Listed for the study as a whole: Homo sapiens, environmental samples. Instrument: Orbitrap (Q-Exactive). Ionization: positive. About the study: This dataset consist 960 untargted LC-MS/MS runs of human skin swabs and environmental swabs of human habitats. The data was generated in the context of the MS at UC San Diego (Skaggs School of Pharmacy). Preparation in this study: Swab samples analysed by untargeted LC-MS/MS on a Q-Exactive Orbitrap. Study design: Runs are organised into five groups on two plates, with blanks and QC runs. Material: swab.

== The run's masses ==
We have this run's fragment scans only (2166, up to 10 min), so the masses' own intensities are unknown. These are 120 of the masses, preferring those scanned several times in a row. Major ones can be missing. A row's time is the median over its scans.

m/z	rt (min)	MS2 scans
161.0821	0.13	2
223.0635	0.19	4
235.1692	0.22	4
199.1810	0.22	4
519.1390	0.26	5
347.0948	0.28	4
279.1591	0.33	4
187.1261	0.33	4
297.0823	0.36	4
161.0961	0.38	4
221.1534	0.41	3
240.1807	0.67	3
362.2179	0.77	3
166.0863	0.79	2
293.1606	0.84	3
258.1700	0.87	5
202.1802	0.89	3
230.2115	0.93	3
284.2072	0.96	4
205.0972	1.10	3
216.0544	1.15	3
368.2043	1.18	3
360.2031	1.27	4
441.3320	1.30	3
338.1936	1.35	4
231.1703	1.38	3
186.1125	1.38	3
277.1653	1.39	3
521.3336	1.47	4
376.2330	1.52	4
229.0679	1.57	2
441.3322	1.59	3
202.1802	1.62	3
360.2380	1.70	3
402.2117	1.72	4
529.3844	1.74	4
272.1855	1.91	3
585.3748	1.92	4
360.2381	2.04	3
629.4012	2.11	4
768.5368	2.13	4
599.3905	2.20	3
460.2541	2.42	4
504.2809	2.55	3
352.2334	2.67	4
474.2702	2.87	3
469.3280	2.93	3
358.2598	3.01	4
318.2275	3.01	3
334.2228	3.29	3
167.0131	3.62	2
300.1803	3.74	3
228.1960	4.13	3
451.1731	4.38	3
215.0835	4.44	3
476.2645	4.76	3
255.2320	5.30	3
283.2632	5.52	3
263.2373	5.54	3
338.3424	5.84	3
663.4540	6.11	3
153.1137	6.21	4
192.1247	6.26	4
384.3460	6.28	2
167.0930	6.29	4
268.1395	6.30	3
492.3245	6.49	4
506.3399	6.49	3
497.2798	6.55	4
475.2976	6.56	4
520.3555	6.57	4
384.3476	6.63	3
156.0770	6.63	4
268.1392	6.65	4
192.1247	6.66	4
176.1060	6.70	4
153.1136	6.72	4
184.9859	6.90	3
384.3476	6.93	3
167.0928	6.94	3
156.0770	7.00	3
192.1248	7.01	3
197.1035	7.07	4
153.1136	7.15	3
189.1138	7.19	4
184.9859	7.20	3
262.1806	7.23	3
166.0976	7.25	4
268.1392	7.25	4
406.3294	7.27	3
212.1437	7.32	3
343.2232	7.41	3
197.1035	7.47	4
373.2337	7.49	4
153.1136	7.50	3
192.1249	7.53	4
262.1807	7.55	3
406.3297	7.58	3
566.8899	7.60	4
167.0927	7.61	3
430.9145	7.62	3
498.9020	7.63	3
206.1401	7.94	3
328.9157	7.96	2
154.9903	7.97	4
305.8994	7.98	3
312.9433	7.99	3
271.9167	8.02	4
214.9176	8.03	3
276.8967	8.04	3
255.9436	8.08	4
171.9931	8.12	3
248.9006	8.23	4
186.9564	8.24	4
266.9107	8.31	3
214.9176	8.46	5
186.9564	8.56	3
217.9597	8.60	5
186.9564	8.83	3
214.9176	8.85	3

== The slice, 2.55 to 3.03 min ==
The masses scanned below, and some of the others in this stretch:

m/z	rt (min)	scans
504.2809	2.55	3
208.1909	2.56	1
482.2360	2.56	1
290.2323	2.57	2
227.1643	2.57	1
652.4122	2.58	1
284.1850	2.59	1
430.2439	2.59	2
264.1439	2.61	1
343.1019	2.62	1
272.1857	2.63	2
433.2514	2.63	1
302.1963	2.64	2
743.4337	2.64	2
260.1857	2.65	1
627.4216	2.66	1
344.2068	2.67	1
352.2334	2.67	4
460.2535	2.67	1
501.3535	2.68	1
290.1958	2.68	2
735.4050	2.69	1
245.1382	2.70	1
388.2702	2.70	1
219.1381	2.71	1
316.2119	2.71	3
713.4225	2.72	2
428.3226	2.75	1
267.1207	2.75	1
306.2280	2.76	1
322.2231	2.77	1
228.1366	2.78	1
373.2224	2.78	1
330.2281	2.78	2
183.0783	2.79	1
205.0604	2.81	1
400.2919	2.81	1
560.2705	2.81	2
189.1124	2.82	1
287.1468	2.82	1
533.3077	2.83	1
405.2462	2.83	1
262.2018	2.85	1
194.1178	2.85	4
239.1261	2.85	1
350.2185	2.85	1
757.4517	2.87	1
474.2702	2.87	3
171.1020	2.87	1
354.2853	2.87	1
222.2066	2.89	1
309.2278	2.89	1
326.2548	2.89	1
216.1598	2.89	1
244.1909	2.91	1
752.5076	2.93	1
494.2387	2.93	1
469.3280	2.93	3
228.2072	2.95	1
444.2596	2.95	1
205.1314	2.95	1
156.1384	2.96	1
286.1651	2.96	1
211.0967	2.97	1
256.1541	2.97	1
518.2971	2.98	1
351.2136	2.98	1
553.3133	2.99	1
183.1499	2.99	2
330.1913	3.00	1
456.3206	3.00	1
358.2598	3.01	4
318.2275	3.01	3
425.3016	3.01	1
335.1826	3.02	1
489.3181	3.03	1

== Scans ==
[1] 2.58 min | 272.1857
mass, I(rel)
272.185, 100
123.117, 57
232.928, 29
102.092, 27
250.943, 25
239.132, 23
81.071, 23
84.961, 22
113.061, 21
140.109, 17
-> Ion formula C14H26NO4+; adduct and structure open. This scan alone may not settle the call.

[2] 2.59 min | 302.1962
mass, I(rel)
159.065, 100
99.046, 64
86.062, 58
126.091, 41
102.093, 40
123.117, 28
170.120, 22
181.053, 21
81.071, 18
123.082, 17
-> Fragments with one fitting formula: 126.091 C7H12NO+.

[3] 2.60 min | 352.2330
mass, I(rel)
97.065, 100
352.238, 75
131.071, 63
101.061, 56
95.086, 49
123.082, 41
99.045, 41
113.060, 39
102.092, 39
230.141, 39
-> Fragments with one fitting formula: 131.071 C6H11O3+, 113.060 C6H9O2+, 102.092 C5H12NO+, 99.045 C5H7O2+, 97.065 C6H9O+, 95.086 C7H11+.

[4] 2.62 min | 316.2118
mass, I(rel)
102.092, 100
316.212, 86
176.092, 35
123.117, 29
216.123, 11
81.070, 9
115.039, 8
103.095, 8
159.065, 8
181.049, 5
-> Tentatively COC(=O)CCC(=O)OCCN1C(C)(C)CC(O)CC1(C)C or a related isomer (C16H29NO5, [M+H]+). Confidence 0.51.
Structure candidates for C16H29NO5 [M+H]+, most likely first:
- 26% COC(=O)CCC(=O)OCCN1C(C)(C)CC(O)CC1(C)C
- 5% C=C(CC(=O)OC)OOCCN1C(C)(C)CC(O)CC1(C)C
- 69% other
Fragment ions:
- 81.070: C6H9+
- 102.092: C5H12NO+
- 115.039: C5H7O3+
- 159.065: C7H11O4+
- 176.092: C7H14NO4+
- 216.123: C10H18NO4+
- 316.212: precursor

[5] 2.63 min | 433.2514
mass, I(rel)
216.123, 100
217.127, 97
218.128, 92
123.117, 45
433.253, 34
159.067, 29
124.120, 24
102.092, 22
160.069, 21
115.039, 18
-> The ion at 217.127 would be the monomer if this is a proton-bound dimer. Fragments with one fitting formula: 115.039 C5H7O3+, 102.092 C5H12NO+.

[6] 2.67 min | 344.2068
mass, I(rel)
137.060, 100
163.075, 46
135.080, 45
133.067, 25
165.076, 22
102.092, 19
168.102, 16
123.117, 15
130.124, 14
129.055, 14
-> Ion C17H30NO6+, likely [M+NH4]+ of C17H26O6; structure open. Confidence 0.92.
Fragment ions:
- 129.055: C6H9O3+
- 135.080: C9H11O+
- 137.060: C8H9O2+
- 163.075: C10H11O2+
- 165.076: C6H13O5+
- 168.102: C9H14NO2+

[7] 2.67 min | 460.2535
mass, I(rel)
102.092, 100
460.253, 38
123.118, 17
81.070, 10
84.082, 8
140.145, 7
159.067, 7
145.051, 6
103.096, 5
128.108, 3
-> Fragments with one fitting formula: 145.051 C7H5N4+, 102.092 C5H12NO+, 81.070 C6H9+.

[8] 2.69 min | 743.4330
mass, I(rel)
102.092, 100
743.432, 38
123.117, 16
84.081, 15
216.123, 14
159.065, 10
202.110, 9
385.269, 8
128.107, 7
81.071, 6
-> Fragments with one fitting formula: 128.107 C7H14NO+, 102.092 C5H12NO+, 84.081 C5H10N+, 81.071 C6H9+.

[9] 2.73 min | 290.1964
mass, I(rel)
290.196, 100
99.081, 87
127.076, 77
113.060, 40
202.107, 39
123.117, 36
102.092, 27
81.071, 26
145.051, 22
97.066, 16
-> Ion formula probably C14H28NO5+. This ion alone may not settle the call. Confidence 0.81.
Fragment ions:
- 81.071: C6H9+
- 99.081: C6H11O+
- 102.092: C5H12NO+
- 113.060: C6H9O2+
- 127.076: C7H11O2+
- 202.107: C9H16NO4+ loss of C5H12O
- 290.196: precursor

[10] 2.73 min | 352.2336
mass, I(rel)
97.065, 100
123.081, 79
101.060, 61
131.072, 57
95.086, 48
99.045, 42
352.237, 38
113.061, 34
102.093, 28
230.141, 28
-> Ion C16H34NO7+, likely [M+NH4]+ of C16H30O7; structure open. This scan alone may not settle the call. Confidence 0.86.
Fragment ions:
- 95.086: C7H11+
- 97.065: C6H9O+
- 99.045: C5H7O2+
- 101.060: C5H9O2+
- 123.081: C8H11O+
- 352.237: precursor

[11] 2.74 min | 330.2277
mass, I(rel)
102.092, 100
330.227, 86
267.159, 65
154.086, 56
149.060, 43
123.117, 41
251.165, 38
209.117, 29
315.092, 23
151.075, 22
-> Ion formula probably C17H32NO5+. Confidence 0.87.
Structure candidates for C17H28O5 [M+NH4]+, most likely first:
- 20% Arteether, CCOC1OC2OC3(C)CCC4C(C)CCC(C1C)C24OO3
- 80% other
Fragment ions:
- 102.092: C5H12NO+
- 149.060: C9H9O2+
- 151.075: C9H11O2+
- 154.086: C8H12NO2+
- 251.165: C15H23O3+
- 267.159: C15H23O4+
- 330.227: precursor

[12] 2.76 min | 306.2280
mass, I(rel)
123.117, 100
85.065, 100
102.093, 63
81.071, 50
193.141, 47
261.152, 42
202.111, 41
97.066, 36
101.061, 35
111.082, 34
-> Ion C15H32NO5+, likely [M+NH4]+ of C15H28O5; structure open.

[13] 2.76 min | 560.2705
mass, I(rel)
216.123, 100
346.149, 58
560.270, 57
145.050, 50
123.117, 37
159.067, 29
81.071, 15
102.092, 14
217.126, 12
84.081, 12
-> Fragments with one fitting formula: 102.092 C5H12NO+, 84.081 C5H10N+, 81.071 C6H9+.

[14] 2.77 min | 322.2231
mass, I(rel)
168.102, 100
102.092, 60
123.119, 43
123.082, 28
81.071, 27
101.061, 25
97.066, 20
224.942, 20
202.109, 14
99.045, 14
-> Ion formula probably C15H32NO6+. This ion alone may not settle the call. Confidence 0.84.
Fragment ions:
- 97.066: C6H9O+
- 102.092: C5H12NO+
- 168.102: C9H14NO2+

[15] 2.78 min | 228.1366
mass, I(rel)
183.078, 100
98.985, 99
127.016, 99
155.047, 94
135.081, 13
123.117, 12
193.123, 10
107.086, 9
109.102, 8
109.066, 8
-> Ion C8H23NO4P+, likely [M+NH4]+ of C8H19O4P; structure open. Confidence 0.94.
Structure candidates for C8H19O4P [M+NH4]+, most likely first:
- 40% butyl diethyl phosphate, CCCCOP(=O)(OCC)OCC
- 3% diethyl 2-methylpropyl phosphate, CCOP(=O)(OCC)OCC(C)C
- 57% other
Fragment ions:
- 98.985: H4O4P+
- 107.086: C8H11+
- 109.102: C8H13+
- 127.016: C2H8O4P+
- 155.047: C4H12O4P+ loss of C4H11N
- 183.078: C6H16O4P+ loss of C2H7N

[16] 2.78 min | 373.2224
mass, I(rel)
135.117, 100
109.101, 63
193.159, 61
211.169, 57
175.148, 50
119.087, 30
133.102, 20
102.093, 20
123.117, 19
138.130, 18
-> Ion C19H33O7+, likely [M+H]+ of C19H32O7; structure open. This scan alone may not settle the call. Confidence 0.82.
Fragment ions:
- 109.101: C8H13+
- 133.102: C10H13+
- 135.117: C10H15+
- 175.148: C13H19+
- 193.159: C13H21O+
- 211.169: C13H23O2+

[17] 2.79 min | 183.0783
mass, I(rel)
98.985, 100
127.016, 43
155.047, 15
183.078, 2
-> [M+H]+ of C6H15O4P; probably Triethyl phosphate, CCOP(=O)(OCC)OCC or a near isomer. Confidence 0.76. Likely class: Organic phosphoric acids and derivatives.
Structure candidates for C6H15O4P [M+H]+, most likely first:
- 49% Triethyl phosphate, CCOP(=O)(OCC)OCC
- 51% other
Fragment ions:
- 98.985: H4O4P+ loss of C6H12
- 127.016: C2H8O4P+ loss of C4H8
- 155.047: C4H12O4P+ loss of C2H4
- 183.078: precursor

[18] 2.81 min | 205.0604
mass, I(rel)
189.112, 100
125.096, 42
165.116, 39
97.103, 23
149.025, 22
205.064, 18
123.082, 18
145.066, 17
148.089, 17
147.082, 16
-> Elutes with scan 17, and together they fit one molecule, C6H15O4P, as [M+H]+ there and [M+Na]+ here. The ion is then C6H15NaO4P+.

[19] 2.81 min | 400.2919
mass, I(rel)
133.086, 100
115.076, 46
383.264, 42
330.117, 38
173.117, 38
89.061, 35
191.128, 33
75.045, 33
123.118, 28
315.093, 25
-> Ion C18H42NO8+, likely [M+NH4]+ of C18H38O8; structure open. Confidence 0.89. Likely class: Organooxygen compounds. This scan alone may not settle the call.
Structure candidates for C18H38O8 [M+NH4]+, most likely first:
- 6% CC(O)COC(C)COC(C)COC(C)COCCOCCOCCO (in silico)
- 5% CC(CO)OCC(C)OCC(C)OCC(C)OCCOCCOCCO (in silico)
- 89% other
Fragment ions:
- 75.045: C3H7O2+
- 89.061: C4H9O2+
- 115.076: C6H11O2+
- 133.086: C6H13O3+
- 173.117: C9H17O3+
- 191.128: C9H19O4+
- 383.264: C18H39O8+ loss of NH3

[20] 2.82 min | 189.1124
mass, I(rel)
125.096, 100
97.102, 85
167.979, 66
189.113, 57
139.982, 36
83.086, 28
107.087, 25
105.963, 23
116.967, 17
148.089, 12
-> [M+H]+ of C9H16O4; probably Azelaic acid, O=C(O)CCCCCCCC(=O)O or a near isomer. Confidence 0.75.
Structure candidates for C9H16O4 [M+H]+, most likely first:
- 50% Azelaic acid, O=C(O)CCCCCCCC(=O)O
- 50% other
Fragment ions:
- 83.086: C6H11+
- 97.102: C7H13+ loss of C2H4O4
- 125.096: C8H13O+ loss of CH2O2 + H2O
- 189.113: precursor

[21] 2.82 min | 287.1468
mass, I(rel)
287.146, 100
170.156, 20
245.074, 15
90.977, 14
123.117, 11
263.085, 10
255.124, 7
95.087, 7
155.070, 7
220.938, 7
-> Not annotated.

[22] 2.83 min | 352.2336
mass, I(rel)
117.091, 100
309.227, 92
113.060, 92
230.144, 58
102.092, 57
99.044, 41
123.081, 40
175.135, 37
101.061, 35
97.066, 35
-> Ion formula C16H34NO7+; adduct and structure open. Confidence 0.93.
Fragment ions:
- 99.044: C5H7O2+
- 113.060: C6H9O2+
- 117.091: C6H13O2+
- 123.081: C8H11O+
- 175.135: C12H17N+•
- 309.227: C15H33O6+ loss of HNCO

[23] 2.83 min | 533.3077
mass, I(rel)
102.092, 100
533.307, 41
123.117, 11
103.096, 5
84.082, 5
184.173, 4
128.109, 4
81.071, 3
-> Fragments with one fitting formula: 102.092 C5H12NO+. Tentative formulas, best first: C25H45N2O10+, score 0.11.

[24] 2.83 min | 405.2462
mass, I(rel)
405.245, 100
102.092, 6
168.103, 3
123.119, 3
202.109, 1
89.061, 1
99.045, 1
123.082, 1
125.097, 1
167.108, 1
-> Appears at about the same time as scan 19, and together they fit one molecule, C18H38O8, as [M+NH4]+ there and [M+Na]+ here. That would make the ion C18H38NaO8+.

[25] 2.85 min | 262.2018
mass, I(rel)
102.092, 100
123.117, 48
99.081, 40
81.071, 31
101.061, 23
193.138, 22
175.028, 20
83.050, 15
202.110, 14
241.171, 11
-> Ion formula probably C13H28NO4+. Confidence 0.51.
Fragment ions:
- 81.071: C6H9+
- 83.050: C5H7O+
- 99.081: C6H11O+
- 102.092: C5H12NO+

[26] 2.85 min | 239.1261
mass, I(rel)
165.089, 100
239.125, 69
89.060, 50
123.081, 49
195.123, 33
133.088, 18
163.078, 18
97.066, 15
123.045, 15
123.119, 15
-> Ion formula probably C11H20NaO4+.

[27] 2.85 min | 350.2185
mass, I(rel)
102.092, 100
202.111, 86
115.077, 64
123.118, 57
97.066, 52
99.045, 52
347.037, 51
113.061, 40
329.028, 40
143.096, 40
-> Ion formula probably C16H32NO7+.

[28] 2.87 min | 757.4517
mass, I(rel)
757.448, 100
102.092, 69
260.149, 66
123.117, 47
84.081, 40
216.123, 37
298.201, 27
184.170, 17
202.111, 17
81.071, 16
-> Fragments with one fitting formula: 102.092 C5H12NO+, 84.081 C5H10N+. Often a marker: 84.081 (lysine or pipecolate immonium); isomers are possible.

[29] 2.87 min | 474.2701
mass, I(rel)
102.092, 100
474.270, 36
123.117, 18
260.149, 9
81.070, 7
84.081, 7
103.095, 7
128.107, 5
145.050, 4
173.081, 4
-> Ion formula probably C23H40NO9+. This scan alone may not settle the call. Confidence 0.88.
Fragment ions:
- 81.070: C6H9+
- 84.081: C5H10N+
- 102.092: C5H12NO+
- 128.107: C7H14NO+
- 145.050: C6H9O4+
- 173.081: C8H13O4+
- 260.149: C12H22NO5+
- 474.270: precursor

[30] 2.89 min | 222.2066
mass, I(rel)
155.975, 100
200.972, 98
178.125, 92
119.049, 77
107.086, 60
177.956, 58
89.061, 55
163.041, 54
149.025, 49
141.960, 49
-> No annotation.

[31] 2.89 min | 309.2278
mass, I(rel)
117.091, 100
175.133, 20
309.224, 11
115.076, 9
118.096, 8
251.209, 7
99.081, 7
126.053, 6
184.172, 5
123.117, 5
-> Ion C15H33O6+, likely [M+H]+ of C15H32O6; structure open. This scan alone may not settle the call. Confidence 0.91.
Structure candidates for C15H32O6 [M+H]+, most likely first:
- 26% PPG (5), CC(O)COC(C)COC(C)COC(C)COC(C)CO
- 5% OCCCOCCCOCCCOCCCOCCCO
- 4% CC(O)COCC(C)OC(C)COCC(C)OC(C)CO
- 65% other
Fragment ions:
- 99.081: C6H11O+
- 115.076: C6H11O2+
- 117.091: C6H13O2+
- 175.133: C9H19O3+
- 309.224: precursor

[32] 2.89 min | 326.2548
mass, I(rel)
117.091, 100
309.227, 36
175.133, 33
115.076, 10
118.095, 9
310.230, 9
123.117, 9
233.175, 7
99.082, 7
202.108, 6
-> Appears at about the same time as scan 31, and the two masses fit one molecule, C15H32O6, as [M+H]+ there and [M+NH4]+ here. So this ion is probably C15H36NO6+.
Structure candidates for C15H32O6 [M+NH4]+, most likely first:
- 24% OCCCOCCCOCCCOCCCOCCCO
- 7% PPG (5), CC(O)COC(C)COC(C)COC(C)COC(C)CO
- 69% other
Fragment ions:
- 115.076: C6H11O2+
- 117.091: C6H13O2+
- 175.133: C9H19O3+
- 233.175: C12H25O4+
- 309.227: C15H33O6+ loss of NH3

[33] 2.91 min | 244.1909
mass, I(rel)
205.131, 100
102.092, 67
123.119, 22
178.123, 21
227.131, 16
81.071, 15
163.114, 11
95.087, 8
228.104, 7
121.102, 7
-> Ion formula probably C13H26NO3+. Some main peaks are unassigned, so the spectrum may be mixed.

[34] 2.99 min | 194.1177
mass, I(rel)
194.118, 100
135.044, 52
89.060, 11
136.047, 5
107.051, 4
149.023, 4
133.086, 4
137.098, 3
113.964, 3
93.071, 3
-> Ion formula C11H16NO2+; adduct and structure open. This scan alone may not settle the call. Confidence 0.98.
Fragment ions:
- 135.044: C8H7O2+ loss of C3H9N
- 194.118: precursor

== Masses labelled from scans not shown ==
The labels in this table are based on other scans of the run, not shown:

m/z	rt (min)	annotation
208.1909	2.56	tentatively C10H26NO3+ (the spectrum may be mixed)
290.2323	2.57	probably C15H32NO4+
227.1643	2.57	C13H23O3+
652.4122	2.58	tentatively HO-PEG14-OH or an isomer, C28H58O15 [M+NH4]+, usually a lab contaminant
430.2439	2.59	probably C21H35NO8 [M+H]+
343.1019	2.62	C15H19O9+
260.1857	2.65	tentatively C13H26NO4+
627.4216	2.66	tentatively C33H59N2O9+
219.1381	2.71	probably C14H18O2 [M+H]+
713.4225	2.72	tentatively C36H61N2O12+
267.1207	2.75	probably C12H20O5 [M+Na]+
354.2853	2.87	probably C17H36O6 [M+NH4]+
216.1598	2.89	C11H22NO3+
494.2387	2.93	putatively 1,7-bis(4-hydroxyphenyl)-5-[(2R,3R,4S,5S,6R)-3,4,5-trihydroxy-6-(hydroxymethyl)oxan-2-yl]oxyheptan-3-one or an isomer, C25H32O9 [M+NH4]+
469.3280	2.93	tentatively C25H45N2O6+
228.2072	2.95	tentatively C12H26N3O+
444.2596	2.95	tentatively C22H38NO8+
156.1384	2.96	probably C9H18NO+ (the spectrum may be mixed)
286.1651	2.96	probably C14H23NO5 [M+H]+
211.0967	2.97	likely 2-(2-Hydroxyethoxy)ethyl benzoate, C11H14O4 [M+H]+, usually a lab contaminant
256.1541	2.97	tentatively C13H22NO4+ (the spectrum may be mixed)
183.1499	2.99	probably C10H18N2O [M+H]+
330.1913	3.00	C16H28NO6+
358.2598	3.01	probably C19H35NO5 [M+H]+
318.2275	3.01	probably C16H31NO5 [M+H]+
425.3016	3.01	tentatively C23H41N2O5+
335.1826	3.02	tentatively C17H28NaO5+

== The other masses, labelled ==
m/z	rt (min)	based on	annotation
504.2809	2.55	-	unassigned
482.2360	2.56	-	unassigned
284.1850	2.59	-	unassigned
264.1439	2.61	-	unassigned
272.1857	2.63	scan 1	probably C14H26NO4+
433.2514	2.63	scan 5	unassigned
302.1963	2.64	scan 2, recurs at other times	unassigned (perhaps background, or a peak's tail)
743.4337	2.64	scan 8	unassigned
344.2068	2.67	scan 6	probably C17H26O6 [M+NH4]+
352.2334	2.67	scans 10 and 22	probably C16H30O7 [M+NH4]+
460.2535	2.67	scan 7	unassigned
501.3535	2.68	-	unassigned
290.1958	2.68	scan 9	tentatively C14H28NO5+
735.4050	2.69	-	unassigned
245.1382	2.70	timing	probably [M+H]+ of the molecule that gives 267.1207 (C12H20O5)
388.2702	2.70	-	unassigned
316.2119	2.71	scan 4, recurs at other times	tentatively COC(=O)CCC(=O)OCCN1C(C)(C)CC(O)CC1(C)C or an isomer, C16H29NO5 [M+H]+, usually a lab contaminant (perhaps background, or a peak's tail)
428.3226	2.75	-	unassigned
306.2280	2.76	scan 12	probably C15H28O5 [M+NH4]+
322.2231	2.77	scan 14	tentatively C15H32NO6+
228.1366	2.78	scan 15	probably C8H19O4P [M+NH4]+
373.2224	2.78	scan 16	probably C19H32O7 [M+H]+
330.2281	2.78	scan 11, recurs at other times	tentatively C17H32NO5+ (perhaps background, or a peak's tail)
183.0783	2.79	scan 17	likely Triethyl phosphate or an isomer, C6H15O4P [M+H]+, usually a lab contaminant
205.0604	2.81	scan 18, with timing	probably [M+Na]+ of the molecule that gives 183.0783 (likely Triethyl phosphate or an isomer), usually a lab contaminant
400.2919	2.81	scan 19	probably C18H38O8 [M+NH4]+
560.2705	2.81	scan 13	unassigned
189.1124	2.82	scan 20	likely Azelaic acid or an isomer, C9H16O4 [M+H]+
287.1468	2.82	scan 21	unassigned
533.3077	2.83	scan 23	unassigned
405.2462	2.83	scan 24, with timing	probably [M+Na]+ of the molecule that gives 400.2919 (C18H38O8)
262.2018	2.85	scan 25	tentatively C13H28NO4+
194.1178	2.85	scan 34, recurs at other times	probably C11H16NO2+ (perhaps background, or a peak's tail)
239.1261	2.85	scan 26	tentatively C11H20NaO4+
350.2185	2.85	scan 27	tentatively C16H32NO7+
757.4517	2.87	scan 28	unassigned
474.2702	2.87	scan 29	tentatively C23H40NO9+
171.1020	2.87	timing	probably [M+H-H2O]+ of the molecule that gives 189.1124 (likely Azelaic acid or an isomer)
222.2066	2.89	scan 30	unassigned
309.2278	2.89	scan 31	probably C15H32O6 [M+H]+
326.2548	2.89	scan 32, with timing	probably [M+NH4]+ of the molecule that gives 309.2278 (C15H32O6)
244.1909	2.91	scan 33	tentatively C13H26NO3+ (the spectrum may be mixed)
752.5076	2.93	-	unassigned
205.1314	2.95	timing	probably [M+Na]+ of the molecule that gives 183.1499 (C10H18N2O)
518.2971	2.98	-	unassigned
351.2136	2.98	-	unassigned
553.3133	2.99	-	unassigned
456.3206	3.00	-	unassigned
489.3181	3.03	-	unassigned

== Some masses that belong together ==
- At 2.75 min, 2 masses probably come from one molecule, C12H20O5: 267.1207 [M+Na]+ and 245.1382 [M+H]+.
- At 2.79 min, 2 masses probably come from one molecule, likely Triethyl phosphate or an isomer (C6H15O4P), usually a lab contaminant: 183.0783 [M+H]+ and 205.0604 [M+Na]+.
- At 2.81 min, 2 masses probably come from one molecule, C18H38O8: 400.2919 [M+NH4]+ and 405.2462 [M+Na]+.
- At 2.82 min, 2 masses probably come from one molecule, likely Azelaic acid or an isomer (C9H16O4): 189.1124 [M+H]+ and 171.1020 [M+H-H2O]+.
- At 2.89 min, 2 masses probably come from one molecule, C15H32O6: 309.2278 [M+H]+ and 326.2548 [M+NH4]+.
- At 2.99 min, 2 masses probably come from one molecule, C10H18N2O: 183.1499 [M+H]+ and 205.1314 [M+Na]+.